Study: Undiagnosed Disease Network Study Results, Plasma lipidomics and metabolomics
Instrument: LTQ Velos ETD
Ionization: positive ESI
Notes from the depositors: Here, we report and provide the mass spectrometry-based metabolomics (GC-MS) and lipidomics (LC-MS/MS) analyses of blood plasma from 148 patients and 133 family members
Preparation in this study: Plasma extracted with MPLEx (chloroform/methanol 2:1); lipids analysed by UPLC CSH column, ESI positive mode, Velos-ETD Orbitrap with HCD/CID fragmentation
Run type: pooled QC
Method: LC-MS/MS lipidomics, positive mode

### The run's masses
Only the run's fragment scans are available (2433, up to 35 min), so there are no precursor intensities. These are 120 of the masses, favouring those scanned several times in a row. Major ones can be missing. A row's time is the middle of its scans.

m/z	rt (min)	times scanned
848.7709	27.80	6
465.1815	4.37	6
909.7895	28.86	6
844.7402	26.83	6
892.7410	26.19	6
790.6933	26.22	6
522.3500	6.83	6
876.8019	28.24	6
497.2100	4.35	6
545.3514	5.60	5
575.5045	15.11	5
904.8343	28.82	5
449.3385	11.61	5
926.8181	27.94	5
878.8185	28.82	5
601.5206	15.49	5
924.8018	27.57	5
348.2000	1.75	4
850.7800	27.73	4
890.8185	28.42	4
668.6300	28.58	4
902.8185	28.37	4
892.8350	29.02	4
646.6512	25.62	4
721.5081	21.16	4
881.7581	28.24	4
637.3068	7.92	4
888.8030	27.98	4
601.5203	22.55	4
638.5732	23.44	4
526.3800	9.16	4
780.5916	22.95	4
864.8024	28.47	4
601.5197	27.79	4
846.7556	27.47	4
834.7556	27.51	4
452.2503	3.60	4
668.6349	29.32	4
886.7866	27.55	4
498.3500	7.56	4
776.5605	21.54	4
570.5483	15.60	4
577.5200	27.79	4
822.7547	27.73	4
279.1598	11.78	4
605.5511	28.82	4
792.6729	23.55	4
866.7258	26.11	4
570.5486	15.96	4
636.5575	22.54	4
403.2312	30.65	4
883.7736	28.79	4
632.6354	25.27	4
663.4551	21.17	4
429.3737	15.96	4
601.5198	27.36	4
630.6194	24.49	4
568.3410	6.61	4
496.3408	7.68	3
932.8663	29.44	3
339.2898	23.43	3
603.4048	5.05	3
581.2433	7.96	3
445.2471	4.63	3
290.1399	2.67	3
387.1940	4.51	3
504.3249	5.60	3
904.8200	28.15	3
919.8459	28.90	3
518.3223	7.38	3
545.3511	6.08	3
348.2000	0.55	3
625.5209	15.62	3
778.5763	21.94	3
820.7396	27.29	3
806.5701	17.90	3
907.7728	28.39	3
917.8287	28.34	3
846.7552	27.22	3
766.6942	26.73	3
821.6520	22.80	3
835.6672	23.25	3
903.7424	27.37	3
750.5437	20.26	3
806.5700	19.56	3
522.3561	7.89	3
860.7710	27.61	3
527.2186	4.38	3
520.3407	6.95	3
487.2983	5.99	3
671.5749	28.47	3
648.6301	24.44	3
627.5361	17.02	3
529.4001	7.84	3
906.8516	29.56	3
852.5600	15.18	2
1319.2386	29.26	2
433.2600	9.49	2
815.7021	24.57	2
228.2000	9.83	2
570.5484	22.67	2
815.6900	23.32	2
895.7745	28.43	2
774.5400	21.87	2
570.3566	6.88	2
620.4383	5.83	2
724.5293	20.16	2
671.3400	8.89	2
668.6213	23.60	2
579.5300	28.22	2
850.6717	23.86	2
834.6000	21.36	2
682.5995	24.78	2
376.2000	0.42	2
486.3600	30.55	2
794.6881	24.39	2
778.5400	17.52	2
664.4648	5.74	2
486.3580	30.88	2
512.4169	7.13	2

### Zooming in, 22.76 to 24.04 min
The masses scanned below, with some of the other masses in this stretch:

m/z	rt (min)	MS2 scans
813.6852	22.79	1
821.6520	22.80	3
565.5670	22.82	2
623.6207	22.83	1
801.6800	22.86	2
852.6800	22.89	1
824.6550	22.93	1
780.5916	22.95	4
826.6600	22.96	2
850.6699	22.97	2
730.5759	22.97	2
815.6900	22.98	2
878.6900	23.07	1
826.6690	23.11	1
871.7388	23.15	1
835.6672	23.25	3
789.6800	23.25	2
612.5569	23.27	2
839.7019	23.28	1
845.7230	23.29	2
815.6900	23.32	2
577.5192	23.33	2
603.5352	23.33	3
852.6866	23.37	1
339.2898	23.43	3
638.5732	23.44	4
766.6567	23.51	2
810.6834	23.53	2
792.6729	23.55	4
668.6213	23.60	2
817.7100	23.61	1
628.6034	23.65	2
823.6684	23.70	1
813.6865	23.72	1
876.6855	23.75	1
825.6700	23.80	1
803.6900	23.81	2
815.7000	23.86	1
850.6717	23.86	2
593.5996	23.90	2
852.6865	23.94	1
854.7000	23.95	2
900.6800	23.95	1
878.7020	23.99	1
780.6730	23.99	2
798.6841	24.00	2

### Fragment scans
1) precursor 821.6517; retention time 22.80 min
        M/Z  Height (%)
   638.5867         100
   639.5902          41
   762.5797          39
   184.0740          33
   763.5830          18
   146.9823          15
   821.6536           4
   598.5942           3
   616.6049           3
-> Likely formula C46H91N2O6P ([M+Na]+, ion C46H91N2NaO6P+). Likely class: Sphingolipids.
Assigned peaks: 821.6536 = precursor; 762.5797 = C43H82NNaO6P+ loss of C3H9N; 146.9823 = C2H5NaO4P+

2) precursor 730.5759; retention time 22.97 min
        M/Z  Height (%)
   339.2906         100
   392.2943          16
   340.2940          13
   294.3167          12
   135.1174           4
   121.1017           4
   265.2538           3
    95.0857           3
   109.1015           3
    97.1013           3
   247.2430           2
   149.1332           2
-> Ion formula C41H81NO7P+; adduct and structure open.
Assigned peaks: 339.2906 = C21H39O3+; 294.3167 = C20H40N+

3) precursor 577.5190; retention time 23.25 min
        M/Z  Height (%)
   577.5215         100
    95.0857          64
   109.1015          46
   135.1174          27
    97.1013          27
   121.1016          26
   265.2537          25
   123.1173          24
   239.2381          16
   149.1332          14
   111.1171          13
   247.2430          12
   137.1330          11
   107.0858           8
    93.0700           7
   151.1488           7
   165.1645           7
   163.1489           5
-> Ion formula C37H69O4+; adduct and structure open. Likely class: Glycerolipids.
Assigned peaks: 577.5215 = precursor; 265.2537 = C18H33O+; 247.2430 = C18H31+; 239.2381 = C16H31O+; 165.1645 = C12H21+; 163.1489 = C12H19+; 151.1488 = C11H19+; 149.1332 = C11H17+; 137.1330 = C10H17+; 135.1174 = C10H15+; 123.1173 = C9H15+; 121.1016 = C9H13+; 111.1171 = C8H15+; 109.1015 = C8H13+; 107.0858 = C8H11+; 97.1013 = C7H13+; 95.0857 = C7H11+; 93.0700 = C7H9+

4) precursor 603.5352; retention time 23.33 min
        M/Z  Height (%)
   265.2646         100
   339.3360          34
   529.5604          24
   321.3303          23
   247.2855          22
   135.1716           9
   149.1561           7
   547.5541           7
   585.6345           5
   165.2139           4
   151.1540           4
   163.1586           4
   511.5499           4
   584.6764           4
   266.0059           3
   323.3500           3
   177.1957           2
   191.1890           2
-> Ion formula probably C39H71O4+.

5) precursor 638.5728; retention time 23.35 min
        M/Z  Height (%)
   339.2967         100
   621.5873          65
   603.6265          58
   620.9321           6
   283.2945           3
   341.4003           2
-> Ion formula probably C39H76NO5+. Much of the strong signal is not assigned to this ion.

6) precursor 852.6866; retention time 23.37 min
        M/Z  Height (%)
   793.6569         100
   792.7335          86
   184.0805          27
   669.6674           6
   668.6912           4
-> Ion formula probably C50H95NO7P+. A better scan would help confirm this. Much of the strong signal is not assigned to this ion.

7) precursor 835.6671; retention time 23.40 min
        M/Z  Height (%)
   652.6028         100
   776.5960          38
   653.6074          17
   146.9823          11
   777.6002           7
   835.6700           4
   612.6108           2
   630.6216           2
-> Lipid SM 42:2;O2 (C47H93N2O6P, [M+Na]+); chains and positions are not fixed.
Assigned peaks: 835.6700 = precursor; 776.5960 = C44H84NNaO6P+ loss of C3H9N; 146.9823 = C2H5NaO4P+

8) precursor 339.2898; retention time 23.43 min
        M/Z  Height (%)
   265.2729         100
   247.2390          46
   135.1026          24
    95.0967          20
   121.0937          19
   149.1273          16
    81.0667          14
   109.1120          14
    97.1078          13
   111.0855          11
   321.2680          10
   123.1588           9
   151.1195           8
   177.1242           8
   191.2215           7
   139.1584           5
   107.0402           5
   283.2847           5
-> Ion formula C21H39O3+; adduct and structure open. A better scan would help confirm this.

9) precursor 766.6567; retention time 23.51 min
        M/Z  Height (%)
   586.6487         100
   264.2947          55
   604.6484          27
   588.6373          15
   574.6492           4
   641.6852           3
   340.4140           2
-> Ion formula C46H88NO7+; adduct and structure open. A better scan would help confirm this.

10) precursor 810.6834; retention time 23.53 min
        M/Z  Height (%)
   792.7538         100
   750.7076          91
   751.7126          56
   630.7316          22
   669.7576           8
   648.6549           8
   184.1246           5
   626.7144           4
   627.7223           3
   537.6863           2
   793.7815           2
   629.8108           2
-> Ion formula probably C48H92NO8+. A better scan would help confirm this. Much of the strong signal is not assigned to this ion.

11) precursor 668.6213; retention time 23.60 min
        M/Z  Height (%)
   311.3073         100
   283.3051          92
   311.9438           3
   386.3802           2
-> Ion formula C41H82NO5+; adduct and structure open. A better scan would help confirm this. Much of the strong signal is not assigned to this ion.

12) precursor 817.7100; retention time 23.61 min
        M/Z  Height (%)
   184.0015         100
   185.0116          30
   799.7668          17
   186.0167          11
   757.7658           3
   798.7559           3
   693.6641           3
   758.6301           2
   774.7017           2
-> A weak lead: SM 42:1;O2, C47H95N2O6P, [M+H]+. The selected precursor is its M+2 isotope peak.

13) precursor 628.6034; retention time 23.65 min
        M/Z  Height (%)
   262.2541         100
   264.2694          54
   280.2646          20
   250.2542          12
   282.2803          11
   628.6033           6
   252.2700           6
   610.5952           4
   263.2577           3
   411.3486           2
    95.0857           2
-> Lipid: Cer 42:3;O2 (C42H79NO3, [M+H-H2O]+). Sum composition; the individual chains are not resolved.
Assigned peaks: 628.6033 = precursor; 610.5952 = C42H76NO+ loss of H2O; 282.2803 = C18H36NO+; 280.2646 = C18H34NO+; 264.2694 = C18H34N+; 262.2541 = C18H32N+; 252.2700 = C17H34N+; 250.2542 = C17H32N+

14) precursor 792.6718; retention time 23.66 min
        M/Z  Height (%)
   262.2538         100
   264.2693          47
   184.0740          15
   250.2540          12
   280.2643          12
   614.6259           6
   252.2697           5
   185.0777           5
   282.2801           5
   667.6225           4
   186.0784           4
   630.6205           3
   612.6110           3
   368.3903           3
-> A weak lead: HexCer 42:2;O2, C48H91NO8, [M+H-H2O]+.
Assigned peaks: 667.6225 = C42H83O5+ loss of C6H7NO2; 614.6259 = C42H80NO+ loss of C6H10O6; 282.2801 = C18H36NO+; 280.2643 = C18H34NO+; 264.2693 = C18H34N+; 262.2538 = C18H32N+; 252.2697 = C17H34N+; 250.2540 = C17H32N+

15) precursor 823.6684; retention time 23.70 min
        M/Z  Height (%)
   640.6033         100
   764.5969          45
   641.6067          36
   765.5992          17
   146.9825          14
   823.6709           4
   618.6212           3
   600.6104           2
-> Likely formula C46H93N2O6P ([M+Na]+, ion C46H93N2NaO6P+). Likely class: Sphingolipids.
Assigned peaks: 823.6709 = precursor; 764.5969 = C43H84NNaO6P+ loss of C3H9N; 146.9825 = C2H5NaO4P+

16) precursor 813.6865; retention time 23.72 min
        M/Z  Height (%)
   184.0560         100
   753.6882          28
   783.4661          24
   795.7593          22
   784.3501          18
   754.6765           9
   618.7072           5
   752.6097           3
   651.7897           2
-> Ion formula probably C47H94N2O6P+. A better scan would help confirm this. Much of the strong signal is not assigned to this ion.

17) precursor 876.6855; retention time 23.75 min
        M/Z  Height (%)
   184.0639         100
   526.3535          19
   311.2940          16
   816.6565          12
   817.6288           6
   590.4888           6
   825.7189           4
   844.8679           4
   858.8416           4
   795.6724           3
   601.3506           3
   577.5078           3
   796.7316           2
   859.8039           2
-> Ion formula probably C52H95NO7P+. A better scan would help confirm this.

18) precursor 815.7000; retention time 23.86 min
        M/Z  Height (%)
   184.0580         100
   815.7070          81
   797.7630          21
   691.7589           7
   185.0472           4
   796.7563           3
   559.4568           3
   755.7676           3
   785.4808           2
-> Ion formula C47H96N2O6P+; adduct and structure open. A better scan would help confirm this. Much of the strong signal is not assigned to this ion.

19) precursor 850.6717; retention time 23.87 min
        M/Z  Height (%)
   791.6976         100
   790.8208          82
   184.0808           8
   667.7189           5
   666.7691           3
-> Ion formula C50H93NO7P+; adduct and structure open. A better scan would help confirm this.

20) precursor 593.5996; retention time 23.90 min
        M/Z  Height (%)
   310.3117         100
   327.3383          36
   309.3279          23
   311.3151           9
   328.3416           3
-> Likely CCCCCCCCCCCCCCCCCC(=O)NCCNC(=O)CCCCCCCCCCCCCCCCC or a close isomer (C38H76N2O2, [M+H]+). Likely class: Fatty Acyls.
Assigned peaks: 327.3383 = C20H43N2O+; 310.3117 = C20H40NO+; 309.3279 = C20H41N2+

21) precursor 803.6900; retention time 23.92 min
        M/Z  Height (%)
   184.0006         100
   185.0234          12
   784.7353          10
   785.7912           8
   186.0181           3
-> Ion formula probably C46H94N2O6P+. The selected precursor is its M+2 isotope peak.

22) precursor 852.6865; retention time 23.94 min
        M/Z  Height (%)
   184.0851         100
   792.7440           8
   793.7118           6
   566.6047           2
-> Ion formula probably C50H95NO7P+. A better scan would help confirm this.

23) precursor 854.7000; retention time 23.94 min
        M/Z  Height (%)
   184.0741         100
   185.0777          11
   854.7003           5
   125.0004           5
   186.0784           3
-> ether phosphatidylcholine; PC O-42:3; C50H96NO7P; [M+H]+.
Assigned peaks: 854.7003 = precursor; 184.0741 = C5H15NO4P+; 125.0004 = C2H6O4P+

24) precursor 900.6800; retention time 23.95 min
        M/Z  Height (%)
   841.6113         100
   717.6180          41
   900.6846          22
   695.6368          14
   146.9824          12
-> Likely formula C52H96NO7P ([M+Na]+, ion C52H96NNaO7P+).
Assigned peaks: 900.6846 = precursor; 841.6113 = C49H87NaO7P+ loss of C3H9N; 695.6368 = C47H83O3+; 146.9824 = C2H5NaO4P+

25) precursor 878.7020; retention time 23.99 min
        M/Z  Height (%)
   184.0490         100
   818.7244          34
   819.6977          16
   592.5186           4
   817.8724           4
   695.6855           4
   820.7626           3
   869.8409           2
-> Ion formula probably C52H97NO7P+. A better scan would help confirm this.

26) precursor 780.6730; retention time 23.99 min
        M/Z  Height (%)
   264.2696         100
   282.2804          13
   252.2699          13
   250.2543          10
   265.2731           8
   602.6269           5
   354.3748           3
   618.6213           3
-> Ion formula C47H90NO7+; adduct and structure open. Likely class: Sphingolipids.
Assigned peaks: 602.6269 = C41H80NO+ loss of C6H10O6; 282.2804 = C18H36NO+; 264.2696 = C18H34N+; 252.2699 = C17H34N+; 250.2543 = C17H32N+

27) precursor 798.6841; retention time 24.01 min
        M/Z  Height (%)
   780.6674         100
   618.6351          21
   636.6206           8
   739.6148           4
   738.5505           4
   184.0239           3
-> Ion formula C47H92NO8+; adduct and structure open. A better scan would help confirm this.

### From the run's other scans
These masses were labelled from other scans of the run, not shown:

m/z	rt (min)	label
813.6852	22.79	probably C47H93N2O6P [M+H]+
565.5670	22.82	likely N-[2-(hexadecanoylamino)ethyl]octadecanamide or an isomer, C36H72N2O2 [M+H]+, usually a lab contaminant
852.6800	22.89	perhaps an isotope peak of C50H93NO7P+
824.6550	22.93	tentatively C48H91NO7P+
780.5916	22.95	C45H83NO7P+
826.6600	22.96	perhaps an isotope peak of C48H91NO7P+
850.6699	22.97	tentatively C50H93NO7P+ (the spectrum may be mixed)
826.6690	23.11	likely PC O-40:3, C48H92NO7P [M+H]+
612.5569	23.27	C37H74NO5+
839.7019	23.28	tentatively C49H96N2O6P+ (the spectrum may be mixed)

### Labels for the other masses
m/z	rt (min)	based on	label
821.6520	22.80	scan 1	probably C46H91N2O6P [M+Na]+
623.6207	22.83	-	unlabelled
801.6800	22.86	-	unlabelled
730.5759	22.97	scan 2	C41H81NO7P+
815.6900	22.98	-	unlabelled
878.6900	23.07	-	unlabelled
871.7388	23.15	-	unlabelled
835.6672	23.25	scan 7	SM 42:2;O2, C47H93N2O6P [M+Na]+
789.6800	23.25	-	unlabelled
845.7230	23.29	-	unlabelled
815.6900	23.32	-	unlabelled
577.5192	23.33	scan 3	C37H69O4+
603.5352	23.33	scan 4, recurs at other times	tentatively C39H71O4+ (perhaps background, or a peak's tail)
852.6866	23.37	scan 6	tentatively C50H95NO7P+ (the spectrum may be mixed)
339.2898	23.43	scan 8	probably C21H39O3+
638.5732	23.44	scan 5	tentatively C39H76NO5+ (the spectrum may be mixed)
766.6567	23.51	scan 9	probably C46H88NO7+
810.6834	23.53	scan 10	tentatively C48H92NO8+ (the spectrum may be mixed)
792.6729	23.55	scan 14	tentatively HexCer 42:2;O2, C48H91NO8 [M+H-H2O]+
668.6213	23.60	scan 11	probably C41H82NO5+ (the spectrum may be mixed)
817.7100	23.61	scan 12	perhaps an isotope peak of C47H96N2O6P+
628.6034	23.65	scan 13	Cer 42:3;O2, C42H79NO3 [M+H-H2O]+
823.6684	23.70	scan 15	probably C46H93N2O6P [M+Na]+
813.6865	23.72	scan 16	tentatively C47H94N2O6P+ (the spectrum may be mixed)
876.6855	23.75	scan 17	tentatively C52H95NO7P+
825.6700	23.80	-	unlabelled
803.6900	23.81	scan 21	perhaps an isotope peak of C46H94N2O6P+
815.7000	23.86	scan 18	probably C47H96N2O6P+ (the spectrum may be mixed)
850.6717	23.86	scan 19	probably C50H93NO7P+
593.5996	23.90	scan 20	likely CCCCCCCCCCCCCCCCCC(=O)NCCNC(=O)CCCCCCCCCCCCCCCCC or an isomer, C38H76N2O2 [M+H]+, usually a lab contaminant
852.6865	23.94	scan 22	tentatively C50H95NO7P+
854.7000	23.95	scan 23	PC O-42:3, C50H96NO7P [M+H]+
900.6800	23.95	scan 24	probably C52H96NO7P [M+Na]+
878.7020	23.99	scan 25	tentatively C52H97NO7P+
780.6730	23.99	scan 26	C47H90NO7+
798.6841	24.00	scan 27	probably C47H92NO8+